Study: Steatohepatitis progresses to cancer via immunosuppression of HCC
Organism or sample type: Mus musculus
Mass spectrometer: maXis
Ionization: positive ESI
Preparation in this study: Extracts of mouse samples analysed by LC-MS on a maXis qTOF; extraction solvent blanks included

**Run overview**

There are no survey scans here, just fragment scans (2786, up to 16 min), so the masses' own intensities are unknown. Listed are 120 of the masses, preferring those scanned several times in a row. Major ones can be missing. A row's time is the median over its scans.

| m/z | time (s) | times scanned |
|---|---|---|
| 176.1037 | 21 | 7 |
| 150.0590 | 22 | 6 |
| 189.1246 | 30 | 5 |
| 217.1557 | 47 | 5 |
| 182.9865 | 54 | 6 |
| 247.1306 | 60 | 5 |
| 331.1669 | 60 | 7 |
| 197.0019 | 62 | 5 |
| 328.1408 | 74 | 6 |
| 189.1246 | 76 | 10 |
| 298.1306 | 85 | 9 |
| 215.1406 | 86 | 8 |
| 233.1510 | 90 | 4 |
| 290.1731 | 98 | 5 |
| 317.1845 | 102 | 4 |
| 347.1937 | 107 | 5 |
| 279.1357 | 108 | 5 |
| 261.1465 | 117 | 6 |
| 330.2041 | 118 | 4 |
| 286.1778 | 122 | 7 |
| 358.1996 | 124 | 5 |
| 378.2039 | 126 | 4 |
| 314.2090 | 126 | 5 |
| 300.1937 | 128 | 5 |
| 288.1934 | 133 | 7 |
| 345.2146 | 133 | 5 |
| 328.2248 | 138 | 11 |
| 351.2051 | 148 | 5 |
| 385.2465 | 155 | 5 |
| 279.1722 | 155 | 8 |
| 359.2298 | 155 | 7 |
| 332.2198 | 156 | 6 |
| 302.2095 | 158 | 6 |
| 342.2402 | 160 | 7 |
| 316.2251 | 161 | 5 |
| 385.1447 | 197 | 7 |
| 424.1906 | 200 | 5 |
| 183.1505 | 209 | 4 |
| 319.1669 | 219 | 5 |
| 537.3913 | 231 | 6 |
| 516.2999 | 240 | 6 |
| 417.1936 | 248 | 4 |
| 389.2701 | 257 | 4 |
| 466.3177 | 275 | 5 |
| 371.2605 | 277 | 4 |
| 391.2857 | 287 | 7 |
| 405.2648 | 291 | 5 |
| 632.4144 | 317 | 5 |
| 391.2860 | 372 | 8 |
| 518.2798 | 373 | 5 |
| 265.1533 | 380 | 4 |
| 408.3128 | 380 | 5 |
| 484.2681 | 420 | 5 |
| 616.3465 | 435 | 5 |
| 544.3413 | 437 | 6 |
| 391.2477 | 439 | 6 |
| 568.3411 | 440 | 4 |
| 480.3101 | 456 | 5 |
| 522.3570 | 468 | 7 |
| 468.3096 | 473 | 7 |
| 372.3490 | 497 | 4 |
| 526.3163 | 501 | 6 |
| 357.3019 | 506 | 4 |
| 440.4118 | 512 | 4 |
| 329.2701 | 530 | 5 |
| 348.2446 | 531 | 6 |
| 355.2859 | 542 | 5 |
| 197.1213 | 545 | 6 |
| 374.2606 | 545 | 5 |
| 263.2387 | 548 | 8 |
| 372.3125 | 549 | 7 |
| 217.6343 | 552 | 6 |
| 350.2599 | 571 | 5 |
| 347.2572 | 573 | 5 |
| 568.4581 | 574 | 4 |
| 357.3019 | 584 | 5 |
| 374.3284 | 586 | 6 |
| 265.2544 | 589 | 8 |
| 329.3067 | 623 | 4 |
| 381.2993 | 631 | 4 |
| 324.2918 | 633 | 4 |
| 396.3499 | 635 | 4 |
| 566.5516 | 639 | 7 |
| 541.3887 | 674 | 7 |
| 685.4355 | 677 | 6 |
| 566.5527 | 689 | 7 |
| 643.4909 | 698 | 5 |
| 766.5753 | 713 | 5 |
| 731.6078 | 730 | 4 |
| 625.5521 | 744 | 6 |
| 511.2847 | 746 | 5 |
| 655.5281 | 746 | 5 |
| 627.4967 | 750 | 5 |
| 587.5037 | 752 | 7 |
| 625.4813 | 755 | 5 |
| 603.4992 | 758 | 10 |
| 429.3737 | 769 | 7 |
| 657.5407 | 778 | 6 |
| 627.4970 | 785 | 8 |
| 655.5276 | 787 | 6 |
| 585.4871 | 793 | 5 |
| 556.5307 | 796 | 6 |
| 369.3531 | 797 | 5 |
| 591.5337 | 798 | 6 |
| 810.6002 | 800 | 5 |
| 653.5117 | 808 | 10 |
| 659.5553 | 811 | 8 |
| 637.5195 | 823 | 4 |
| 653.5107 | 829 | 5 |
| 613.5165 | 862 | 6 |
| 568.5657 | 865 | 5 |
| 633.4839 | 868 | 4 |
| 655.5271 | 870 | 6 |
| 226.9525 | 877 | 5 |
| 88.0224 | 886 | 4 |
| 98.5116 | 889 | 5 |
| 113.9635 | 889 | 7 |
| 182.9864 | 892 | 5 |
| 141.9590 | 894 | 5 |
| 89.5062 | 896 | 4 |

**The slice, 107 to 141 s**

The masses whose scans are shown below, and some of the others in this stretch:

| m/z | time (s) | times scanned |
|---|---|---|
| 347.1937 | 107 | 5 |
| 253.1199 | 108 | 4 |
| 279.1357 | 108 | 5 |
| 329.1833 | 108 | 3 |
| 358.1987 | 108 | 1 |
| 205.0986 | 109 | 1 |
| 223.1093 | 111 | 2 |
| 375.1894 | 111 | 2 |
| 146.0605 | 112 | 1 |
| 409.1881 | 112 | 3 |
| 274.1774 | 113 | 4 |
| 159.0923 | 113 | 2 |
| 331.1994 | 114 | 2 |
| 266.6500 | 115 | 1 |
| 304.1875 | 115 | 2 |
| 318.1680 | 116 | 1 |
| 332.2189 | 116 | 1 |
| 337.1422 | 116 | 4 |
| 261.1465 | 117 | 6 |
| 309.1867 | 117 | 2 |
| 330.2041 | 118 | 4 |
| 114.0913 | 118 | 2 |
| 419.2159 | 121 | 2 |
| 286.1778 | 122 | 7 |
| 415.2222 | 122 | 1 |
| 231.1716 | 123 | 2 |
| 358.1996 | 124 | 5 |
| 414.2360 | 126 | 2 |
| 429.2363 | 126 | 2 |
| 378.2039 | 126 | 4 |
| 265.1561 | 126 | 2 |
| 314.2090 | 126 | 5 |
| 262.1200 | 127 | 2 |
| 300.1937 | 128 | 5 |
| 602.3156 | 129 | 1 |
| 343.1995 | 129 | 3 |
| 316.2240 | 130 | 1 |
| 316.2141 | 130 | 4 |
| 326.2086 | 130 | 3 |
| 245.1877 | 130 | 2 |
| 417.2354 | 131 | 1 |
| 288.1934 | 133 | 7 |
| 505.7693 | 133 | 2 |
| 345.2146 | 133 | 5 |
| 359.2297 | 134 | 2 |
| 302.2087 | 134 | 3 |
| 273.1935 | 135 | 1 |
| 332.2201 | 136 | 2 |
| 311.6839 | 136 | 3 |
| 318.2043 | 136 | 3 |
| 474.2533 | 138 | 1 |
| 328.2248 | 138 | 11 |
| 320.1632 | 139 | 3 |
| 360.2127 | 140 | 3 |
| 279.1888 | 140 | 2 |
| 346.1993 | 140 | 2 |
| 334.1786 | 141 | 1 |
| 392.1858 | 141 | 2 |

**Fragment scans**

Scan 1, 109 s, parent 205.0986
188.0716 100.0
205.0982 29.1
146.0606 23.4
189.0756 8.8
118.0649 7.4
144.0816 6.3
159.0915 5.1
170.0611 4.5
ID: Neutral formula C11H12N2O2 ([M+H]+); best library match Tryptophan, SMILES NC(Cc1c[nH]c2ccccc12)C(=O)O. The isomer O=C(O)CNCc1c[nH]c2ccccc12 fits about as well.
Fragment ions:
205.0982 C11H13N2O2+ precursor
188.0716 C11H10NO2+ loss of NH3
170.0611 C11H8NO+ loss of H2O + NH3
159.0915 C10H11N2+ loss of CH2O2
146.0606 C9H8NO+ loss of C2H5NO
144.0816 C10H10N+ loss of CH3NO2
118.0649 C8H8N+ loss of C3H5NO2

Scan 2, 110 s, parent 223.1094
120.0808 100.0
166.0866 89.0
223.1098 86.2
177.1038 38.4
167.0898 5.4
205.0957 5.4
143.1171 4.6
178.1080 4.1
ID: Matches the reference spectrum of Glycyl-L-phenylalanine. Formula C11H14N2O3, ion [M+H]+, structure C(=O)(O)C(Cc1ccccc1)NC(=O)CN.
Fragment ions:
223.1098 C11H15N2O3+ precursor
205.0957 C11H13N2O2+ loss of H2O
177.1038 C10H13N2O+ loss of CH2O2
166.0866 C9H12NO2+ (*NC(Cc1ccccc1)C(=O)O)
120.0808 C8H10N+ phenylalanine immonium

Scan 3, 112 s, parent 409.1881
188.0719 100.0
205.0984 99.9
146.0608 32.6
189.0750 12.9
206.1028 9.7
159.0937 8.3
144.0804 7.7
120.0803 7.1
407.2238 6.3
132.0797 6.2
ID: Comes out with scan 1, and the two masses fit one molecule, C11H12N2O2, as [M+H]+ there and [2M+H]+ here. So this ion is probably C22H25N4O4+.
Fragment ions:
205.0984 C11H13N2O2+
188.0719 C11H10NO2+
146.0608 C9H8NO+
144.0804 C10H10N+
132.0797 C9H10N+
120.0803 C8H10N+

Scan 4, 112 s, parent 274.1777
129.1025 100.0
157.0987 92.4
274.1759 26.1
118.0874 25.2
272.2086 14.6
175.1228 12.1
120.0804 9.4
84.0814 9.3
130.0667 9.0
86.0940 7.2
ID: Likely formula C12H23N3O4 ([M+H]+, ion C12H24N3O4+). (p = 0.94).
Fragment ions:
274.1759 C12H24N3O4+ precursor
175.1228 C11H15N2+
157.0987 C7H13N2O2+
130.0667 C9H8N+
129.1025 C6H13N2O+
120.0804 C8H10N+
118.0874 C5H12NO2+
84.0814 C5H10N+

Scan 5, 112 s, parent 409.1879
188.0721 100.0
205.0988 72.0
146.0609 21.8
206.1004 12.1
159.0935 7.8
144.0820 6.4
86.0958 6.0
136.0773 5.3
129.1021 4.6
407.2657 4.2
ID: Appears at about the same time as scan 1, and the two masses fit one molecule, C11H12N2O2, as [M+H]+ there and [2M+H]+ here. So this ion is probably C22H25N4O4+.
Fragment ions:
205.0988 C11H13N2O2+
188.0721 C11H10NO2+
159.0935 C10H11N2+
146.0609 C9H8NO+
144.0820 C10H10N+
136.0773 C8H10NO+
129.1021 C6H13N2O+
86.0958 C5H12N+

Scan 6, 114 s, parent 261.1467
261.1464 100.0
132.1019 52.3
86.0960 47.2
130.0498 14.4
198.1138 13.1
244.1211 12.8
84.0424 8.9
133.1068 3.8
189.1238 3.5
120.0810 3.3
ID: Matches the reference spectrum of gamma-Glutamylleucine. Formula C11H20N2O5, ion [M+H]+, structure CC(C)CC(N=C(O)CCC(N)C(=O)O)C(=O)O. No standard was run, so an isomer is possible.
Fragment ions:
261.1464 C11H21N2O5+ precursor
198.1138 C10H16NO3+ loss of CH5NO2
132.1019 C6H14NO2+
130.0498 C5H8NO3+
86.0960 C5H12N+

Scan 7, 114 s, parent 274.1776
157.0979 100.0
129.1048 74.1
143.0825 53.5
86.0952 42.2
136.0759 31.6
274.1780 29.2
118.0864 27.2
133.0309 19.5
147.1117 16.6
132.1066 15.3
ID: Likely formula C12H23N3O4 ([M+H]+, ion C12H24N3O4+). (p = 0.95).
Fragment ions:
274.1780 C12H24N3O4+ precursor
157.0979 C7H13N2O2+
147.1117 C6H15N2O2+
143.0825 C6H11N2O2+
136.0759 C8H10NO+
118.0864 C5H12NO2+
86.0952 C5H12N+

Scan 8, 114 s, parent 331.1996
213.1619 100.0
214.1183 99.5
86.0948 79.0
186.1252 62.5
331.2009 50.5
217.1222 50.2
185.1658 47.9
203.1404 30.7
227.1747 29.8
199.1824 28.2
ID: Likely formula C14H26N4O5 ([M+H]+, ion C14H27N4O5+). (p = 0.95).
Fragment ions:
331.2009 C14H27N4O5+ precursor
227.1747 C12H23N2O2+
214.1183 C9H16N3O3+
213.1619 C11H21N2O2+
203.1404 C9H19N2O3+
199.1824 C11H23N2O+
186.1252 C8H16N3O2+
185.1658 C10H21N2O+

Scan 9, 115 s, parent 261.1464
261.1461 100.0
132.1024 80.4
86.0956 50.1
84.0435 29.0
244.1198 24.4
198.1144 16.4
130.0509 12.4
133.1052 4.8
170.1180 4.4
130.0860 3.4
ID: Likely formula C11H20N2O5 ([M+H]+, ion C11H21N2O5+). (p = 0.76).
Fragment ions:
261.1461 C11H21N2O5+ precursor
244.1198 C11H18NO5+ loss of NH3
198.1144 C10H16NO3+ loss of CH5NO2
170.1180 C9H16NO2+ loss of C2H5NO3
132.1024 C6H14NO2+
130.0860 C6H12NO2+
130.0509 C5H8NO3+
86.0956 C5H12N+
84.0435 C4H6NO+
Chance of each structure for C11H20N2O5 [M+H]+:
gamma-Glutamylleucine, CC(C)CC(NC(=O)CCC(N)C(=O)O)C(=O)O, p=0.14
gamma-Glu-Ile, CCC(C)C(NC(=O)CCC(N)C(=O)O)C(=O)O, p=0.08
not listed, p=0.78

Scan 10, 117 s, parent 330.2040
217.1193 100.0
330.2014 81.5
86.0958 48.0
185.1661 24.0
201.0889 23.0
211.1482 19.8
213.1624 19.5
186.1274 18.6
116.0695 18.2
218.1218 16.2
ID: Likely formula C15H27N3O5 ([M+H]+, ion C15H28N3O5+). (p = 0.95).
Fragment ions:
330.2014 C15H28N3O5+ precursor
217.1193 C9H17N2O4+
201.0889 C8H13N2O4+
186.1274 C13H16N+
185.1661 C10H21N2O+
116.0695 C5H10NO2+
86.0958 C5H12N+
Chance of each structure for C15H27N3O5 [M+H]+:
Ile-Pro-Thr, CCC(C)C(N)C(=O)N1CCCC1C(=O)NC(C(=O)O)C(C)O, p=0.20
Leu-Pro-Thr, CC(C)CC(N)C(=O)N1CCCC1C(=O)NC(C(=O)O)C(C)O, p=0.06
Ile-Thr-Pro, CCC(C)C(N)C(=O)NC(C(=O)N1CCCC1C(=O)O)C(C)O, p=0.03
not listed, p=0.71

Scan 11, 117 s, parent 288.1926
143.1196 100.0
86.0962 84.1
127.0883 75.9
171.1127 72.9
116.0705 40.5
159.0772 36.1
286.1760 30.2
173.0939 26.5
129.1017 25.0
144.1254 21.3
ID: Likely formula C13H25N3O4 ([M+H]+, ion C13H26N3O4+). A better scan would help confirm this. (p = 0.74).
Fragment ions:
173.0939 C7H13N2O3+
171.1127 C8H15N2O2+
159.0772 C6H11N2O3+
143.1196 C7H15N2O+
129.1017 C6H13N2O+
127.0883 C6H11N2O+
116.0705 C5H10NO2+
86.0962 C5H12N+
Chance of each structure for C13H25N3O4 [M+H]+:
Gly-Ile-Val, CCC(C)C(NC(=O)CN)C(=O)NC(C(=O)O)C(C)C, p=0.15
Gly-Leu-Val, CC(C)CC(NC(=O)CN)C(=O)NC(C(=O)O)C(C)C, p=0.06
Leu-Gly-Val, CC(C)CC(N)C(=O)NCC(=O)NC(C(=O)O)C(C)C, p=0.04
not listed, p=0.75

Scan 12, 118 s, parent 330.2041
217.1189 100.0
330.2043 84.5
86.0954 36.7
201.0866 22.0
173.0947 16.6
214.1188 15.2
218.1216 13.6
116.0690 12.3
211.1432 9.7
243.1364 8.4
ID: Likely formula C15H27N3O5 ([M+H]+, ion C15H28N3O5+). (p = 0.95).
Fragment ions:
330.2043 C15H28N3O5+ precursor
243.1364 C11H19N2O4+ loss of C4H9NO
217.1189 C9H17N2O4+
214.1188 C9H16N3O3+
211.1432 C11H19N2O2+
201.0866 C8H13N2O4+
86.0954 C5H12N+
Chance of each structure for C15H27N3O5 [M+H]+:
Ile-Pro-Thr, CCC(C)C(N)C(=O)N1CCCC1C(=O)NC(C(=O)O)C(C)O, p=0.19
Leu-Pro-Thr, CC(C)CC(N)C(=O)N1CCCC1C(=O)NC(C(=O)O)C(C)O, p=0.06
Ile-Thr-Pro, CCC(C)C(N)C(=O)NC(C(=O)N1CCCC1C(=O)O)C(C)O, p=0.03
not listed, p=0.72

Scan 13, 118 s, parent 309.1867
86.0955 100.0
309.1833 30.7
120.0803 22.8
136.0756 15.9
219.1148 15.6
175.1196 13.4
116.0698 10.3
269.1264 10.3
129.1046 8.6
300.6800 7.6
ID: Low-mass fragments fit 116.0698 C5H10NO2+, 86.0955 C5H12N+.

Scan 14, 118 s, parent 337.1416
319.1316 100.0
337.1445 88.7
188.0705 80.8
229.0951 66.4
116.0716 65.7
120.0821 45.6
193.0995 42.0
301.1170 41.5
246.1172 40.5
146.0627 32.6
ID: Losses from the precursor: H2O to 319.1316. Low-mass fragments fit 116.0716 C5H10NO2+.

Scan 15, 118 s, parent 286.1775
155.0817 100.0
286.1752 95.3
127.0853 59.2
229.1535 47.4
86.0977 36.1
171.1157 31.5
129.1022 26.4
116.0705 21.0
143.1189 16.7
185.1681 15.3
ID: Likely formula C13H23N3O4 ([M+H]+, ion C13H24N3O4+). (p = 0.95).
Fragment ions:
286.1752 C13H24N3O4+ precursor
229.1535 C11H21N2O3+ loss of C2H3NO
155.0817 C7H11N2O2+
143.1189 C7H15N2O+
129.1022 C6H13N2O+
127.0853 C6H11N2O+
116.0705 C5H10NO2+
86.0977 C5H12N+

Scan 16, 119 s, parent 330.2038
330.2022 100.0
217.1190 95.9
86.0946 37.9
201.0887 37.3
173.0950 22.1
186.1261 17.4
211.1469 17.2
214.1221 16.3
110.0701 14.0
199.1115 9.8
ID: Likely formula C15H27N3O5 ([M+H]+, ion C15H28N3O5+). (p = 0.94).
Fragment ions:
330.2022 C15H28N3O5+ precursor
217.1190 C9H17N2O4+
214.1221 C14H16NO+
201.0887 C8H13N2O4+
199.1115 C14H15O+
110.0701 C5H8N3+
Chance of each structure for C15H27N3O5 [M+H]+:
Ile-Pro-Thr, CCC(C)C(N)C(=O)N1CCCC1C(=O)NC(C(=O)O)C(C)O, p=0.19
Leu-Pro-Thr, CC(C)CC(N)C(=O)N1CCCC1C(=O)NC(C(=O)O)C(C)O, p=0.06
Ile-Thr-Pro, CCC(C)C(N)C(=O)NC(C(=O)N1CCCC1C(=O)O)C(C)O, p=0.03
not listed, p=0.72

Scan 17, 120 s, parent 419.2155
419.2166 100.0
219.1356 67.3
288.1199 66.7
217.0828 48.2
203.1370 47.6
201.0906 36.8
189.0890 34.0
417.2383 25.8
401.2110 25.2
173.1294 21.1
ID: Best ion formula, uncertain: C17H31N4O8+. (p = 0.70).
Fragment ions:
419.2166 C17H31N4O8+ precursor
288.1199 C11H18N3O6+
219.1356 C9H19N2O4+
217.0828 C8H13N2O5+
201.0906 C13H13O2+
189.0890 C7H13N2O4+
173.1294 C8H17N2O2+

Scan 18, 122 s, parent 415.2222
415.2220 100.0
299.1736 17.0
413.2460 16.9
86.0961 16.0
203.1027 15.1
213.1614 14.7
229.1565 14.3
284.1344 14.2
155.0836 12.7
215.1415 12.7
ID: Likely formula C18H30N4O7 ([M+H]+, ion C18H31N4O7+). A better scan would help confirm this. (p = 0.73).
Fragment ions:
415.2220 C18H31N4O7+ precursor
299.1736 C13H23N4O4+
229.1565 C11H21N2O3+
213.1614 C11H21N2O2+
203.1027 C8H15N2O4+
86.0961 C5H12N+

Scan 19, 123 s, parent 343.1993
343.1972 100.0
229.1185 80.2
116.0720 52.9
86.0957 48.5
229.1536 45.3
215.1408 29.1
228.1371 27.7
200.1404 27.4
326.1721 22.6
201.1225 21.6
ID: Best ion formula, uncertain: C15H27N4O5+. A better scan would help confirm this. (p = 0.69).
Fragment ions:
343.1972 C15H27N4O5+ precursor
326.1721 C15H24N3O5+ loss of NH3
229.1536 C11H21N2O3+
229.1185 C10H17N2O4+
215.1408 C10H19N2O3+
201.1225 C9H17N2O3+
200.1404 C9H18N3O2+
116.0720 C5H10NO2+
86.0957 C5H12N+

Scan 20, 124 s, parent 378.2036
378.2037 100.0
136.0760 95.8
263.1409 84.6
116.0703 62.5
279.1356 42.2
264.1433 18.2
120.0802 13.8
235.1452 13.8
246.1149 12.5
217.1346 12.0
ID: [M+H]+ of C19H27N3O5; a weak lead is Val-Tyr-Pro, CC(C)C(N)C(=O)NC(Cc1ccc(O)cc1)C(=O)N1CCCC1C(=O)O or something close to it. (p = 0.52). Likely class: Carboxylic acids and derivatives.
Fragment ions:
378.2037 C19H28N3O5+ precursor
279.1356 C14H19N2O4+ loss of C5H9NO
263.1409 C14H19N2O3+
235.1452 C13H19N2O2+
217.1346 C13H17N2O+
136.0760 C8H10NO+
120.0802 C8H10N+
116.0703 C5H10NO2+
Chance of each structure for C19H27N3O5 [M+H]+:
Val-Tyr-Pro, CC(C)C(N)C(=O)NC(Cc1ccc(O)cc1)C(=O)N1CCCC1C(=O)O, p=0.13
NCCCCC(=O)NC(Cc1ccc(O)cc1)C(=O)N1CCCC1C(=O)O (in silico), p=0.11
Tyr-Val-Pro, CC(C)C(NC(=O)C(N)Cc1ccc(O)cc1)C(=O)N1CCCC1C(=O)O, p=0.07
not listed, p=0.69

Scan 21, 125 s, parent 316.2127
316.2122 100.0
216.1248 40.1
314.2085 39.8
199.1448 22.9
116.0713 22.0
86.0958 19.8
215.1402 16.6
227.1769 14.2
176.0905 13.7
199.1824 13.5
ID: Likely formula C16H29NO5 ([M+H]+, ion C16H30NO5+).

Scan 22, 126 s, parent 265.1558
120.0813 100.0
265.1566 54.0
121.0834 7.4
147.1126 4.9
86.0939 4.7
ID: [M+H]+ of C14H20N2O3; probably Phenylalanylvaline, CC(C)C(NC(=O)C(N)Cc1ccccc1)C(=O)O or a near isomer. (p = 0.87).
Fragment ions:
265.1566 C14H21N2O3+ precursor
147.1126 C6H15N2O2+
120.0813 C8H10N+

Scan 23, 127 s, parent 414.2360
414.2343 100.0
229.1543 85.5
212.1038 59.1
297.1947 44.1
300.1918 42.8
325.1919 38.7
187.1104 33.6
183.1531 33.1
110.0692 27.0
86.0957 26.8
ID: Likely formula C18H31N5O6 ([M+H]+, ion C18H32N5O6+). (p = 0.93). Likely class: Polypeptides. A better scan would help confirm this.
Fragment ions:
414.2343 C18H32N5O6+ precursor
300.1918 C14H26N3O4+
297.1947 C14H25N4O3+
229.1543 C11H21N2O3+
212.1038 C9H14N3O3+
86.0957 C5H12N+

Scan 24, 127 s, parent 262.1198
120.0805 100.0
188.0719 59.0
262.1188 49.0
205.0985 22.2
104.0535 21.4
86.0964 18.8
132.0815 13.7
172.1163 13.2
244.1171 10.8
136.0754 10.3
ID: Likely formula C13H15N3O3 ([M+H]+, ion C13H16N3O3+). (p = 0.83).
Fragment ions:
262.1188 C13H16N3O3+ precursor
205.0985 C11H13N2O2+ loss of C2H3NO
188.0719 C11H10NO2+ loss of C2H6N2O
136.0754 C8H10NO+
132.0815 C9H10N+
120.0805 C8H10N+
86.0964 C5H12N+
Chance of each structure for C13H15N3O3 [M+H]+:
Glycyl-tryptophan, NCC(=O)NC(Cc1c[nH]c2ccccc12)C(=O)O, p=0.49
not listed, p=0.51

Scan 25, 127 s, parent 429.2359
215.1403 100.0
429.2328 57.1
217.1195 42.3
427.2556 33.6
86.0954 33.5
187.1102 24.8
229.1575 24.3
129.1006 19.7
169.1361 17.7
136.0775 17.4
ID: Likely formula C19H32N4O7 ([M+H]+, ion C19H33N4O7+). A better scan would help confirm this. (p = 0.89).
Fragment ions:
429.2328 C19H33N4O7+ precursor
217.1195 C9H17N2O4+
215.1403 C10H19N2O3+
136.0775 C8H10NO+
86.0954 C5H12N+
Chance of each structure for C19H32N4O7 [M+H]+:
CC(C)C(N)C(=O)NC(CC(=O)O)C(=O)N1CCCC1C(=O)NC(C(=O)O)C(C)C (in silico), p=0.05
CC(C)C(NC(=O)C1CCCN1C(=O)C(NC(=O)C(N)CC(=O)O)C(C)C)C(=O)O (in silico), p=0.05
not listed, p=0.90

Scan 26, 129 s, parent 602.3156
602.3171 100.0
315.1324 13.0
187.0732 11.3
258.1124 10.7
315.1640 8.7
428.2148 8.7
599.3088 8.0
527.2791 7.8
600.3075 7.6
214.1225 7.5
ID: Likely formula C25H43N7O10 ([M+H]+, ion C25H44N7O10+). A better scan would help confirm this. (p = 0.73).
Fragment ions:
602.3171 C25H44N7O10+ precursor
527.2791 C23H39N6O8+ loss of C2H5NO2
214.1225 C14H16NO+

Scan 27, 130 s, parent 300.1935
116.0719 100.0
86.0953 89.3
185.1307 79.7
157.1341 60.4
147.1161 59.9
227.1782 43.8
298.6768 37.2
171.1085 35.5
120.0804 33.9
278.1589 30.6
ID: Likely formula C14H25N3O4 ([M+H]+, ion C14H26N3O4+). A better scan would help confirm this. (p = 0.91).
Fragment ions:
185.1307 C9H17N2O2+
157.1341 C8H17N2O+
147.1161 C11H15+
120.0804 C8H10N+
116.0719 C5H10NO2+
86.0953 C5H12N+
Chance of each structure for C14H25N3O4 [M+H]+:
Ala-Ile-Pro, CCC(C)C(NC(=O)C(C)N)C(=O)N1CCCC1C(=O)O, p=0.07
Ala-Leu-Pro, CC(C)CC(NC(=O)C(C)N)C(=O)N1CCCC1C(=O)O, p=0.05
Leu-Ala-Pro, CC(C)CC(N)C(=O)NC(C)C(=O)N1CCCC1C(=O)O, p=0.04
not listed, p=0.84

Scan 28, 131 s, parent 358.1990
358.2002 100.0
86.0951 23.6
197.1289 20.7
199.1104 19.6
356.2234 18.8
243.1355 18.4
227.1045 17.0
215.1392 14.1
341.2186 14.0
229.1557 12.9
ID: Best ion formula, uncertain: C16H28N3O6+. (p = 0.78).
Fragment ions:
358.2002 C16H28N3O6+ precursor
243.1355 C11H19N2O4+
229.1557 C11H21N2O3+
227.1045 C10H15N2O4+
215.1392 C10H19N2O3+
199.1104 C14H15O+
197.1289 C10H17N2O2+
86.0951 C5H12N+
Chance of each structure for C16H27N3O6 [M+H]+:
Pro-Glu-Ile, CCC(C)C(NC(=O)C(CCC(=O)O)NC(=O)C1CCCN1)C(=O)O, p=0.13
not listed, p=0.87

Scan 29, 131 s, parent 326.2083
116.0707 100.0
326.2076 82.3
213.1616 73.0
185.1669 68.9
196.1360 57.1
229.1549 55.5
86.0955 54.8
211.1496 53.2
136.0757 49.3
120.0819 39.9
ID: Likely formula C16H27N3O4 ([M+H]+, ion C16H28N3O4+). A better scan would help confirm this. (p = 0.90).
Fragment ions:
326.2076 C16H28N3O4+ precursor
229.1549 C11H21N2O3+ loss of C5H7NO
213.1616 C11H21N2O2+
185.1669 C10H21N2O+
136.0757 C8H10NO+
120.0819 C8H10N+
116.0707 C5H10NO2+
86.0955 C5H12N+
Chance of each structure for C16H27N3O4 [M+H]+:
Pro-Pro-Ile, CCC(C)C(NC(=O)C1CCCN1C(=O)C1CCCN1)C(=O)O, p=0.07
Pro-Ile-Pro, CCC(C)C(NC(=O)C1CCCN1)C(=O)N1CCCC1C(=O)O, p=0.03
not listed, p=0.90

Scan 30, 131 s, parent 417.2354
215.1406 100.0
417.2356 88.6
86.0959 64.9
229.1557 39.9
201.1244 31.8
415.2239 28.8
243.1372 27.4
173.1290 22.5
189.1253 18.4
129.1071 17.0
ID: Likely formula C18H32N4O7 ([M+H]+, ion C18H33N4O7+). (p = 0.76).
Fragment ions:
417.2356 C18H33N4O7+ precursor
243.1372 C16H19O2+
229.1557 C11H21N2O3+
215.1406 C10H19N2O3+
201.1244 C9H17N2O3+
189.1253 C8H17N2O3+
173.1290 C8H17N2O2+
86.0959 C5H12N+

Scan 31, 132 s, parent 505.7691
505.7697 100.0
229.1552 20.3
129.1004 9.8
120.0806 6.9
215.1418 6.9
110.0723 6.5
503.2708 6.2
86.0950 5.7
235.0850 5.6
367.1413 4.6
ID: Low-mass fragments fit 86.0950 C5H12N+.

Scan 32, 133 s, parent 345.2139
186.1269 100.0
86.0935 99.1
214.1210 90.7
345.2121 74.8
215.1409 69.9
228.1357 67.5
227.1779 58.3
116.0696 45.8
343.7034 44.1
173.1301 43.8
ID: Likely formula C15H28N4O5 ([M+H]+, ion C15H29N4O5+). A better scan would help confirm this. (p = 0.71).
Fragment ions:
345.2121 C15H29N4O5+ precursor
228.1357 C10H18N3O3+
227.1779 C12H23N2O2+
215.1409 C10H19N2O3+
186.1269 C13H16N+
173.1301 C8H17N2O2+

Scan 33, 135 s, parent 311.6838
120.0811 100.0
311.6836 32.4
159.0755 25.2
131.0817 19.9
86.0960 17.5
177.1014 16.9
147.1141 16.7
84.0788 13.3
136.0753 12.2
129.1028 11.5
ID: Low-mass fragments fit 86.0960 C5H12N+.

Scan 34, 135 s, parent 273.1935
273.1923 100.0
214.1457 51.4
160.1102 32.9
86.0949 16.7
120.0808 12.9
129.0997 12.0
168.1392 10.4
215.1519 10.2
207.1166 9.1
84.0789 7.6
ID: Likely formula C12H24N4O3 ([M+H]+, ion C12H25N4O3+). (p = 0.93). Likely class: Carboxylic acids and derivatives. A better scan would help confirm this.
Fragment ions:
273.1923 C12H25N4O3+ precursor
214.1457 C11H20NO3+ loss of CH5N3
168.1392 C10H18NO+
120.0808 C8H10N+
Chance of each structure for C12H24N4O3 [M+H]+:
CCC(C)C(NC(=O)CCCCNC(=N)N)C(=O)O (in silico), p=0.11
CC(C)CC(NC(=O)CCCCNC(=N)N)C(=O)O (in silico), p=0.07
not listed, p=0.82

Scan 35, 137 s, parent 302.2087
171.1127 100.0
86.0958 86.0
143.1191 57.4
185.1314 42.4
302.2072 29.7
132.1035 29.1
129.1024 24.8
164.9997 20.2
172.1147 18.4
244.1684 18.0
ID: Likely formula C14H27N3O4 ([M+H]+, ion C14H28N3O4+). A better scan would help confirm this. (p = 0.89).
Fragment ions:
302.2072 C14H28N3O4+ precursor
171.1127 C8H15N2O2+
143.1191 C7H15N2O+
132.1035 C6H14NO2+
129.1024 C6H13N2O+
86.0958 C5H12N+

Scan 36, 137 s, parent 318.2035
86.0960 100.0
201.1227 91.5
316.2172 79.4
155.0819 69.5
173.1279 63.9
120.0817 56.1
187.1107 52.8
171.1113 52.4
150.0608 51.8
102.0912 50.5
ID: Best ion formula, uncertain: C14H28N3O5+. A better scan would help confirm this. (p = 0.83).
Fragment ions:
201.1227 C9H17N2O3+
173.1279 C8H17N2O2+
155.0819 C7H11N2O2+
120.0817 C8H10N+
102.0912 C5H12NO+
86.0960 C5H12N+
Chance of each structure for C14H27N3O5 [M+H]+:
Ser-Ile-Val, CCC(C)C(NC(=O)C(N)CO)C(=O)NC(C(=O)O)C(C)C, p=0.15
Leu-Ser-Val, CC(C)CC(N)C(=O)NC(CO)C(=O)NC(C(=O)O)C(C)C, p=0.07
Ile-Ser-Val, CCC(C)C(N)C(=O)NC(CO)C(=O)NC(C(=O)O)C(C)C, p=0.07
Ser-Leu-Val, CC(C)CC(NC(=O)C(N)CO)C(=O)NC(C(=O)O)C(C)C, p=0.05
not listed, p=0.66

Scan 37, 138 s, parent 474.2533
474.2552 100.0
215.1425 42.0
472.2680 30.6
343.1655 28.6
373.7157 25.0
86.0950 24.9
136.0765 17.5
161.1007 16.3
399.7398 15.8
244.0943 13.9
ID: No annotation.

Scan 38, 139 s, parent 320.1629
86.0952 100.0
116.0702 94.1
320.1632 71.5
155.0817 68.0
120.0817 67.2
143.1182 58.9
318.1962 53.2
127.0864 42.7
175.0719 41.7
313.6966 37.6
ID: Likely formula C16H21N3O4 ([M+H]+, ion C16H22N3O4+). A better scan would help confirm this. (p = 0.84).
Fragment ions:
320.1632 C16H22N3O4+ precursor
175.0719 C6H11N2O4+
155.0817 C7H11N2O2+
143.1182 C7H15N2O+
127.0864 C6H11N2O+
120.0817 C8H10N+
116.0702 C5H10NO2+
86.0952 C5H12N+
Chance of each structure for C16H21N3O4 [M+H]+:
Gly-Phe-Pro, NCC(=O)NC(Cc1ccccc1)C(=O)N1CCCC1C(=O)O, p=0.08
Gly-Pro-Phe, NCC(=O)N1CCCC1C(=O)NC(Cc1ccccc1)C(=O)O, p=0.08
not listed, p=0.84

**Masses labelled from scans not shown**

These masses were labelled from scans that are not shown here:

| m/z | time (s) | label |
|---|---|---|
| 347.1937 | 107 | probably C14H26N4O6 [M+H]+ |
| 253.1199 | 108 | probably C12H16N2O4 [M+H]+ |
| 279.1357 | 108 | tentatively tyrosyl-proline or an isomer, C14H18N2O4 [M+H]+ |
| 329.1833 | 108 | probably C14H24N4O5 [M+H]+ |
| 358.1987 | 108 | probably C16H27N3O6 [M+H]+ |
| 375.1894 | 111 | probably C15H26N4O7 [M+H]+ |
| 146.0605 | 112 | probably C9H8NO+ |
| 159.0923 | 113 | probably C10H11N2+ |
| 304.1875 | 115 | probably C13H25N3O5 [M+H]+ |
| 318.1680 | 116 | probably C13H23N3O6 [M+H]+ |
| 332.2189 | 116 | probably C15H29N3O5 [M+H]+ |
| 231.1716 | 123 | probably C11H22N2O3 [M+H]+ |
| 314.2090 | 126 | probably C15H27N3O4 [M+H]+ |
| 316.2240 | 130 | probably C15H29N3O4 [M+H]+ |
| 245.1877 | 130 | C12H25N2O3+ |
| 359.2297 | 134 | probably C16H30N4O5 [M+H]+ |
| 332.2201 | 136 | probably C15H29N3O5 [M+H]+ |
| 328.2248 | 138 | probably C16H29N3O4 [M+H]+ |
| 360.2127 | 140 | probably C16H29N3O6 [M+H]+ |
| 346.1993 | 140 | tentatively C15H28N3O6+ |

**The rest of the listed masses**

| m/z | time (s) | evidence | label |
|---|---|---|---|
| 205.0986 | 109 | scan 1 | putatively Tryptophan or an isomer, C11H12N2O2 [M+H]+ |
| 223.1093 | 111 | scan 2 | putatively Glycyl-L-phenylalanine, C11H14N2O3 [M+H]+ |
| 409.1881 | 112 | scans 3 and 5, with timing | probably [2M+H]+ of the molecule that gives 205.0986 (putatively Tryptophan or an isomer) |
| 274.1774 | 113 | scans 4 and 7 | probably C12H23N3O4 [M+H]+ |
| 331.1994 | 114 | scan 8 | probably C14H26N4O5 [M+H]+ |
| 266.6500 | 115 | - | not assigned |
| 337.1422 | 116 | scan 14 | not assigned |
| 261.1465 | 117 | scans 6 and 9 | putatively gamma-Glutamylleucine or an isomer, C11H20N2O5 [M+H]+ |
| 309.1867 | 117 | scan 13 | not assigned |
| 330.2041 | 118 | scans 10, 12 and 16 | probably C15H27N3O5 [M+H]+ |
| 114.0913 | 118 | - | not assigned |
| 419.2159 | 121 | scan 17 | tentatively C17H31N4O8+ |
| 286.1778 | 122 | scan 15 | probably C13H23N3O4 [M+H]+ |
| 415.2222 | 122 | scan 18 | probably C18H30N4O7 [M+H]+ |
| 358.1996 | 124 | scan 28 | tentatively C16H28N3O6+ |
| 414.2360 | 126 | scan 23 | probably C18H31N5O6 [M+H]+ |
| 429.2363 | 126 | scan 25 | probably C19H32N4O7 [M+H]+ |
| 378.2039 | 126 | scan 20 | tentatively Val-Tyr-Pro or an isomer, C19H27N3O5 [M+H]+ |
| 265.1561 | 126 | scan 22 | likely Phenylalanylvaline or an isomer, C14H20N2O3 [M+H]+ |
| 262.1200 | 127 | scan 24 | probably C13H15N3O3 [M+H]+ |
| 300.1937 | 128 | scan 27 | probably C14H25N3O4 [M+H]+ |
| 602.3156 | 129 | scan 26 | probably C25H43N7O10 [M+H]+ |
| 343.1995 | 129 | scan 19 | tentatively C15H27N4O5+ |
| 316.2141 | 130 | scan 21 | probably C16H29NO5 [M+H]+ |
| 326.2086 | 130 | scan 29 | probably C16H27N3O4 [M+H]+ |
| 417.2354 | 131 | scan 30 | probably C18H32N4O7 [M+H]+ |
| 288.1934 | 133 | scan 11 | probably C13H25N3O4 [M+H]+ |
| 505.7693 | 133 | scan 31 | not assigned |
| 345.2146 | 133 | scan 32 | probably C15H28N4O5 [M+H]+ |
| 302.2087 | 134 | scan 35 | probably C14H27N3O4 [M+H]+ |
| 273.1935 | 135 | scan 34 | probably C12H24N4O3 [M+H]+ |
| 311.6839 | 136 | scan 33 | not assigned |
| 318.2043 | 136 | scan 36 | tentatively C14H28N3O5+ |
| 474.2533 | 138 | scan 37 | not assigned |
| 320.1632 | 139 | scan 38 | probably C16H21N3O4 [M+H]+ |
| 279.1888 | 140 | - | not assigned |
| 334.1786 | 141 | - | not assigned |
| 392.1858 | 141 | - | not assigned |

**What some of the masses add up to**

- At 109 s, 2 masses probably come from one molecule, putatively Tryptophan or an isomer (C11H12N2O2): 205.0986 [M+H]+ and 409.1881 [2M+H]+.